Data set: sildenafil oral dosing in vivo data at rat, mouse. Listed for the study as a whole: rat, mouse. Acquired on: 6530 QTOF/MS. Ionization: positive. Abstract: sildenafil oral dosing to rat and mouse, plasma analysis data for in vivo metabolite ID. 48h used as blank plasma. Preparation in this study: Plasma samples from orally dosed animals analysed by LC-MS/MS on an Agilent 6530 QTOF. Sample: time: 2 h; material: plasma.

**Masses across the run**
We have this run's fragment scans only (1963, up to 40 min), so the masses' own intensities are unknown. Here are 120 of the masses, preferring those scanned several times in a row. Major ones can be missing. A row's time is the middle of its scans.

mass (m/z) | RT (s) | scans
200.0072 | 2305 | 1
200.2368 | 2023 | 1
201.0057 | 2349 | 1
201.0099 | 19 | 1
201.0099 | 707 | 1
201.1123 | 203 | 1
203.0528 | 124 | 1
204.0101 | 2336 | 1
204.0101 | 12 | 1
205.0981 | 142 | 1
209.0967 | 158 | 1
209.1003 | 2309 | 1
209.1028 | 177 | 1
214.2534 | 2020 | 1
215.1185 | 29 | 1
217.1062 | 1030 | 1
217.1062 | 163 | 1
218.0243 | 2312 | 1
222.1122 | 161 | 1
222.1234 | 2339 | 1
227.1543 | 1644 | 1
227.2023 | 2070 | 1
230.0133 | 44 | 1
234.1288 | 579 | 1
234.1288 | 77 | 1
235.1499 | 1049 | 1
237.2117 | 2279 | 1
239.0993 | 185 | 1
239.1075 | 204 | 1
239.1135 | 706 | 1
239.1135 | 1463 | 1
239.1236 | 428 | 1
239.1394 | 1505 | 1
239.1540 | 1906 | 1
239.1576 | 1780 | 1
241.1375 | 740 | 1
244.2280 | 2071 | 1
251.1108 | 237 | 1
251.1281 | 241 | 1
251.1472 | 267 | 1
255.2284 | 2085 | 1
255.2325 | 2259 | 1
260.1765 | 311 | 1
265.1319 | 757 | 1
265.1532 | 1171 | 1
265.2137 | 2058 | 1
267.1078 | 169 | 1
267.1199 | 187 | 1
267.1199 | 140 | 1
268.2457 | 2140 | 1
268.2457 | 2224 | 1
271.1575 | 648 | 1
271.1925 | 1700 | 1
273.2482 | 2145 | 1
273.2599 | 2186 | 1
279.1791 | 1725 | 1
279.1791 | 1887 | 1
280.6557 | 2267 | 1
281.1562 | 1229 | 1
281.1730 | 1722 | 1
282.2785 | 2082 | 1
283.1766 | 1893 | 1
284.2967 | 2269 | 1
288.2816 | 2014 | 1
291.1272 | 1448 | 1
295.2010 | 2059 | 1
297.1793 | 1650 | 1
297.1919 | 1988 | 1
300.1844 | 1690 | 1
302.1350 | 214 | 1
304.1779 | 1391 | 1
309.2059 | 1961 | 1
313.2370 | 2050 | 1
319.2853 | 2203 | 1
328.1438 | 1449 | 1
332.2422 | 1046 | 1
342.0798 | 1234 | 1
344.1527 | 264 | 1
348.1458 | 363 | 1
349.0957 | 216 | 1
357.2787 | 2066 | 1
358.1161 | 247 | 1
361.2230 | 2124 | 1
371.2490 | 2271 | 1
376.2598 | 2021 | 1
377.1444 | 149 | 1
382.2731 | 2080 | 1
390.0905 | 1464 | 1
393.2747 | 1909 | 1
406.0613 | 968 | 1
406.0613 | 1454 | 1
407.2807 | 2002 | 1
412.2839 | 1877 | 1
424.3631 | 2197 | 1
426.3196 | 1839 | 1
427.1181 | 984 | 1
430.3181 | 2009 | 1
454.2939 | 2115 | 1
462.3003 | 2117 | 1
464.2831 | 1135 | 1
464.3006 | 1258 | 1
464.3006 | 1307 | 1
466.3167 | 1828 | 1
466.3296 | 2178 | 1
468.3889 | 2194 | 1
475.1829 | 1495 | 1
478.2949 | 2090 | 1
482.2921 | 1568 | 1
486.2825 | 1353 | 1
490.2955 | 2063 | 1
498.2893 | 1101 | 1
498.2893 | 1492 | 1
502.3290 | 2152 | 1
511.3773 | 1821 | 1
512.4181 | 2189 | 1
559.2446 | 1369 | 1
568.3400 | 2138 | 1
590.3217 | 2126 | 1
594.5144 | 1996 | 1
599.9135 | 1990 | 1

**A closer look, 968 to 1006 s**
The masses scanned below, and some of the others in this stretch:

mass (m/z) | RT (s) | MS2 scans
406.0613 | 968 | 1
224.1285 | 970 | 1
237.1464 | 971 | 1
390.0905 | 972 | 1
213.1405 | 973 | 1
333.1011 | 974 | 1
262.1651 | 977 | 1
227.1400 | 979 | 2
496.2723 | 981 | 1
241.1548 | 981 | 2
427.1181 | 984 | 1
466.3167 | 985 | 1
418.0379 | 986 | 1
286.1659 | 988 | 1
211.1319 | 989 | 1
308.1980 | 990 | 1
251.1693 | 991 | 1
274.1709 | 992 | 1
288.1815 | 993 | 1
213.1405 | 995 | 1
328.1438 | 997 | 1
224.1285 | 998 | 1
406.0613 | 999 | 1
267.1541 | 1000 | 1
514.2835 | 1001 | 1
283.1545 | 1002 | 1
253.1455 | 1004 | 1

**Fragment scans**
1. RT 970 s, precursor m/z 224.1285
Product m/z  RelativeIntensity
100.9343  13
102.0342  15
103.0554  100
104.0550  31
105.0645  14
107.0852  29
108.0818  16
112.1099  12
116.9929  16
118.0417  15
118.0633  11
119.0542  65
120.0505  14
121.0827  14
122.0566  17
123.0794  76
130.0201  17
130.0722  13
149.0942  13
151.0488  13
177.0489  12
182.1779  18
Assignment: Best ion formula, uncertain: C12H18NO3+. Some main peaks are unassigned, so the spectrum may be mixed.

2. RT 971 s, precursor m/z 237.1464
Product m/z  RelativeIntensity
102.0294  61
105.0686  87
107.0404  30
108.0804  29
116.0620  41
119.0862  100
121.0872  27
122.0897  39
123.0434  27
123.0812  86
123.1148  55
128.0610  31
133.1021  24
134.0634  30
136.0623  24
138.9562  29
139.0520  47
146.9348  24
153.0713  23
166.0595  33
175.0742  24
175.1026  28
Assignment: Unassigned.

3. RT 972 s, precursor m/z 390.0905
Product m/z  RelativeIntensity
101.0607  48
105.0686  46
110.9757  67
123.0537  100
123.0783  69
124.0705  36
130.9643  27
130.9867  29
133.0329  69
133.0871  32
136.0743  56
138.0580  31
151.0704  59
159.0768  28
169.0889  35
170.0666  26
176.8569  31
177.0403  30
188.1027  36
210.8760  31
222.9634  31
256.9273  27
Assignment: Fragments with one fitting formula: 133.0871 C6H13O3+, 101.0607 C5H9O2+. Often a marker: 133.0871 (polyethylene glycol unit); isomers are possible.

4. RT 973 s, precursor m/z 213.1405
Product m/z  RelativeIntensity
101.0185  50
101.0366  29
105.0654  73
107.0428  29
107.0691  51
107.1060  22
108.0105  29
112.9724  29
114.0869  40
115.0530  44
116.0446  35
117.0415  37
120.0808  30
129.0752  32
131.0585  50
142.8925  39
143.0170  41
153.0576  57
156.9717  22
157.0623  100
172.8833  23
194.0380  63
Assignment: Fragments with one fitting formula: 120.0808 C8H10N+. Often a marker: 120.0808 (phenylalanine immonium); isomers are possible.

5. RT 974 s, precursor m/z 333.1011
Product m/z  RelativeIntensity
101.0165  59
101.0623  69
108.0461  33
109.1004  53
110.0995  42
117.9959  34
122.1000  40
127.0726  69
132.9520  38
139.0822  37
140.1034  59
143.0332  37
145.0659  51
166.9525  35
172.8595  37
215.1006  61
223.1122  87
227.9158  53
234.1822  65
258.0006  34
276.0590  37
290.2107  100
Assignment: Unknown.

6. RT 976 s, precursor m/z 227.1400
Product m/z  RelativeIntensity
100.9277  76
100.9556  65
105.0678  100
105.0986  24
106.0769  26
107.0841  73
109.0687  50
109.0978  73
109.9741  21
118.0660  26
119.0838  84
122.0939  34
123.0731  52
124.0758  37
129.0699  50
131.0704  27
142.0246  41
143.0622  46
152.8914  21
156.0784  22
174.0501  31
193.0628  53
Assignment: No confident match or formula.

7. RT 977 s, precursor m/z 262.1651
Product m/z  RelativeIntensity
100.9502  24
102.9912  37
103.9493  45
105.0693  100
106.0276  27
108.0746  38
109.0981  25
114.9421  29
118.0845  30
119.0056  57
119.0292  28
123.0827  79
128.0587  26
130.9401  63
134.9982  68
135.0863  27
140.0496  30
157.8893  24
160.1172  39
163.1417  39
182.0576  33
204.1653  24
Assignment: Best ion formula, uncertain: C12H24NO5+. Some main peaks are unassigned, so the spectrum may be mixed.

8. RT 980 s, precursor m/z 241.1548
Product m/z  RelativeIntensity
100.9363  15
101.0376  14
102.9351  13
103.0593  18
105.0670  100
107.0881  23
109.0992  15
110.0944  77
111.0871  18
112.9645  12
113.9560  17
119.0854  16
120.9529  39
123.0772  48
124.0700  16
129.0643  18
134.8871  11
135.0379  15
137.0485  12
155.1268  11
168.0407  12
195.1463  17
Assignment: Best ion formula, uncertain: C12H21N2O3+. Some main peaks are unassigned, so the spectrum may be mixed.

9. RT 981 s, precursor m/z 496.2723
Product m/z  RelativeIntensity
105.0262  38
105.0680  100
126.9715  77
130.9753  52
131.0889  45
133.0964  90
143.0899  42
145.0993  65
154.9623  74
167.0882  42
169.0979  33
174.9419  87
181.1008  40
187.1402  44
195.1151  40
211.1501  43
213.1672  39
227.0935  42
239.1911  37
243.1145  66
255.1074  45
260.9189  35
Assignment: Best ion formula, uncertain: C26H42NO6S+. This scan alone may not settle the call. Some main peaks are unassigned, so the spectrum may be mixed.

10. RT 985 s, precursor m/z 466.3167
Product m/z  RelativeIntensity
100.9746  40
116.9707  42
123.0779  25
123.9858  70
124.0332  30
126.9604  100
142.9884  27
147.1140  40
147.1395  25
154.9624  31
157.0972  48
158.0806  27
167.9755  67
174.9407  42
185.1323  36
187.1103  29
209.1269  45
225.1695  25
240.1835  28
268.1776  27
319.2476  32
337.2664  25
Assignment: The ion is C26H44NO6+. Some main peaks are unassigned, so the spectrum may be mixed.

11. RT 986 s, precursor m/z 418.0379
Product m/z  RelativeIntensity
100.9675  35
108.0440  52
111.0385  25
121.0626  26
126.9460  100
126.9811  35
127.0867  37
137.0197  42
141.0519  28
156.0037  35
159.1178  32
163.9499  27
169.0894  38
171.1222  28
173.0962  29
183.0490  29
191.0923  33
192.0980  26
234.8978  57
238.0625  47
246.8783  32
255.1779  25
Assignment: Fragments with one fitting formula: 159.1178 C12H15+.

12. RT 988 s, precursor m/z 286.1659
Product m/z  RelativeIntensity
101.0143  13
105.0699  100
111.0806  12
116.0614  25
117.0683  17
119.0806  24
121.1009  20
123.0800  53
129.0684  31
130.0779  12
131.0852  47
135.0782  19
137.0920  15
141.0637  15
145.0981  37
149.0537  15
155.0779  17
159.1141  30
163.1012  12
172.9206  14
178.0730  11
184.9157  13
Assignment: Best ion formula, uncertain: C14H24NO5+.

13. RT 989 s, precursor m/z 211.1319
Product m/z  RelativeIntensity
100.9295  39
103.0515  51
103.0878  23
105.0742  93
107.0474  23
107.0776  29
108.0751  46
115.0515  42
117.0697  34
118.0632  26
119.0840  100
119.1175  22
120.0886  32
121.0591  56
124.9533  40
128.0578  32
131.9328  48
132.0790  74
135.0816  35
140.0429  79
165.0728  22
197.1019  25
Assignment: Fragments with one fitting formula: 119.1175 C5H15N2O+.

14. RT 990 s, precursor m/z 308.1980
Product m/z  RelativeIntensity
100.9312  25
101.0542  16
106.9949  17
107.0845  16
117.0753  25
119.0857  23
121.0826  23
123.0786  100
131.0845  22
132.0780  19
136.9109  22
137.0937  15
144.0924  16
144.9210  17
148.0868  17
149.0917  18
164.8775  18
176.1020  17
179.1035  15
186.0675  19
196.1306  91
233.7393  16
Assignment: Fragments with one fitting formula: 149.0917 C5H13N2O3+, 119.0857 C9H11+.

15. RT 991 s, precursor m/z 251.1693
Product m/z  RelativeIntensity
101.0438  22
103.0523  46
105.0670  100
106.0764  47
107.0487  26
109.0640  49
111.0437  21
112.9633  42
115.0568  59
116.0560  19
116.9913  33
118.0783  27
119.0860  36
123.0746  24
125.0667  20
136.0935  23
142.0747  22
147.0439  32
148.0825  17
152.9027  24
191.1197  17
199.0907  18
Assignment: Not annotated.

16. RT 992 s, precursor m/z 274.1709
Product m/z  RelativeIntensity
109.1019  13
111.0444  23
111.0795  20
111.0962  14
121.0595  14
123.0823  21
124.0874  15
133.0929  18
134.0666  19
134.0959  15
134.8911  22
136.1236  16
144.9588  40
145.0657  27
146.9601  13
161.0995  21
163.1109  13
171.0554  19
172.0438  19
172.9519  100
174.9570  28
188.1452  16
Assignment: Unknown.

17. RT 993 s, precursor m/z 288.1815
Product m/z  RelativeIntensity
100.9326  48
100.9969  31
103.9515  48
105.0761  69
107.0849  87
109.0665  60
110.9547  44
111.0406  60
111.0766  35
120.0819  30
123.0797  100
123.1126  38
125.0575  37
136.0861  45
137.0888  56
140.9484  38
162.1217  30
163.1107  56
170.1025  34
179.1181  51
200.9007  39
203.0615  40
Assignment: Best ion formula, uncertain: C14H26NO5+. Some main peaks are unassigned, so the spectrum may be mixed.

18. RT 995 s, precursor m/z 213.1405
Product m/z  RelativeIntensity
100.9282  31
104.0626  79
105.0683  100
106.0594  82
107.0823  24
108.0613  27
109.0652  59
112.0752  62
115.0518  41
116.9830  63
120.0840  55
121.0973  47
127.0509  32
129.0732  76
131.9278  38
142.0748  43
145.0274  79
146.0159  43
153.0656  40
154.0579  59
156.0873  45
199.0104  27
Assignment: Unknown.

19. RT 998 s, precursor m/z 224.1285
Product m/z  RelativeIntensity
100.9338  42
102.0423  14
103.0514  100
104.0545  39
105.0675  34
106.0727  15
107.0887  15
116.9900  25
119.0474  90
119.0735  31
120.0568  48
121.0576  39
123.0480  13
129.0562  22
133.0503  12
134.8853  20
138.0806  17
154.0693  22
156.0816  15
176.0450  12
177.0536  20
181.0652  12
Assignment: Best ion formula, uncertain: C12H18NO3+. Some main peaks are unassigned, so the spectrum may be mixed.

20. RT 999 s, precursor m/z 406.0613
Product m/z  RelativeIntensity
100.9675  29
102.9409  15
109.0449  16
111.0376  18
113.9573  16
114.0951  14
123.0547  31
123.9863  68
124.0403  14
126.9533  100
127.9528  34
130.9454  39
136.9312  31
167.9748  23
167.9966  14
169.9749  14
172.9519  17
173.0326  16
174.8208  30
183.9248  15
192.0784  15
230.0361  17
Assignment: Fragments with one fitting formula: 124.0403 C6H6NO2+.

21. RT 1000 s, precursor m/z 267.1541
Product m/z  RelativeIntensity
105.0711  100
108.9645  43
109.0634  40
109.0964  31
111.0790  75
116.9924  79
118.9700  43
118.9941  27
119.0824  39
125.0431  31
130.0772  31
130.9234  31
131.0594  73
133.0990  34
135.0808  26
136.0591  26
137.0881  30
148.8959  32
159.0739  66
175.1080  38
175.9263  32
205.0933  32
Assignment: Unknown.

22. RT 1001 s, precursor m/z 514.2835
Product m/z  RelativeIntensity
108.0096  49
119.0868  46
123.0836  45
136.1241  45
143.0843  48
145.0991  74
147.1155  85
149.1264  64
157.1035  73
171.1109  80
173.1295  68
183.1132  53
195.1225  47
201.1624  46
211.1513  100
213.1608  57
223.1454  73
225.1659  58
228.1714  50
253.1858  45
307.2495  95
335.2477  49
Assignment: The ion is C26H44NO7S+. This scan alone may not settle the call.

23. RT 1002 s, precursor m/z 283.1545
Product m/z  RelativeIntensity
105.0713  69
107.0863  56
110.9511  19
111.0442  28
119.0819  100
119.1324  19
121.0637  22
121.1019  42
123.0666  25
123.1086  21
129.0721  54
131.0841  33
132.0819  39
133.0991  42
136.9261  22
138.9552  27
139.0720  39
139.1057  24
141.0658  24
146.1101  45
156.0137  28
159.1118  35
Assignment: C15H23O5+; most likely C15H22O5 as [M+H]+. No structure assigned. Some main peaks are unassigned, so the spectrum may be mixed.

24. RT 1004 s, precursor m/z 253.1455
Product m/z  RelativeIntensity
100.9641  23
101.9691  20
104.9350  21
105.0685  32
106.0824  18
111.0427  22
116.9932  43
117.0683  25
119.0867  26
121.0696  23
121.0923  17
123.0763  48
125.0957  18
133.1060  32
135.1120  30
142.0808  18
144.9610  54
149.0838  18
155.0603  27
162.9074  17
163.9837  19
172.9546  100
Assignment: Unassigned.

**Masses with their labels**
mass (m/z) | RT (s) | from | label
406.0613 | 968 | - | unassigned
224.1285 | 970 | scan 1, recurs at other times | tentatively C12H18NO3+ (the spectrum may be mixed) (perhaps background, or a peak's tail)
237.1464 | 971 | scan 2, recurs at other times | unassigned (perhaps background, or a peak's tail)
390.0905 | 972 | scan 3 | unassigned
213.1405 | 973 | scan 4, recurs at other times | unassigned (perhaps background, or a peak's tail)
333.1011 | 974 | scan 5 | unassigned
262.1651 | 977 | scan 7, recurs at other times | tentatively C12H24NO5+ (the spectrum may be mixed) (perhaps background, or a peak's tail)
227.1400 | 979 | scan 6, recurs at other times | unassigned (perhaps background, or a peak's tail)
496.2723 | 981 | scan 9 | tentatively C26H42NO6S+ (the spectrum may be mixed)
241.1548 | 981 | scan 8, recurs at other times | tentatively C12H21N2O3+ (the spectrum may be mixed) (perhaps background, or a peak's tail)
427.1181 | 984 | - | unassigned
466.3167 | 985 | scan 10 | probably C26H44NO6+ (the spectrum may be mixed)
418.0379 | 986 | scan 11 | unassigned
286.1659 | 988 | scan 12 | tentatively C14H24NO5+
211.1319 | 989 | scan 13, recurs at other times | unassigned (perhaps background, or a peak's tail)
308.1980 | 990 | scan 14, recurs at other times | unassigned (perhaps background, or a peak's tail)
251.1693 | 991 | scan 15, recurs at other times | unassigned (perhaps background, or a peak's tail)
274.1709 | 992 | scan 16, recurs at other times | unassigned (perhaps background, or a peak's tail)
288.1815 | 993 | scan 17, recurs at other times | tentatively C14H26NO5+ (the spectrum may be mixed) (perhaps background, or a peak's tail)
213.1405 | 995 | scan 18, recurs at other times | unassigned (perhaps background, or a peak's tail)
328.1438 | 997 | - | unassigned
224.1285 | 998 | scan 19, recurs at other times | tentatively C12H18NO3+ (the spectrum may be mixed) (perhaps background, or a peak's tail)
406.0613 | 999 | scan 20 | unassigned
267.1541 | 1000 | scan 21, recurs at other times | unassigned (perhaps background, or a peak's tail)
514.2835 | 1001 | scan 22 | probably C26H44NO7S+
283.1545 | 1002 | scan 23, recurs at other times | probably C15H22O5 [M+H]+ (the spectrum may be mixed) (perhaps background, or a peak's tail)
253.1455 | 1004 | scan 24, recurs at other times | unassigned (perhaps background, or a peak's tail)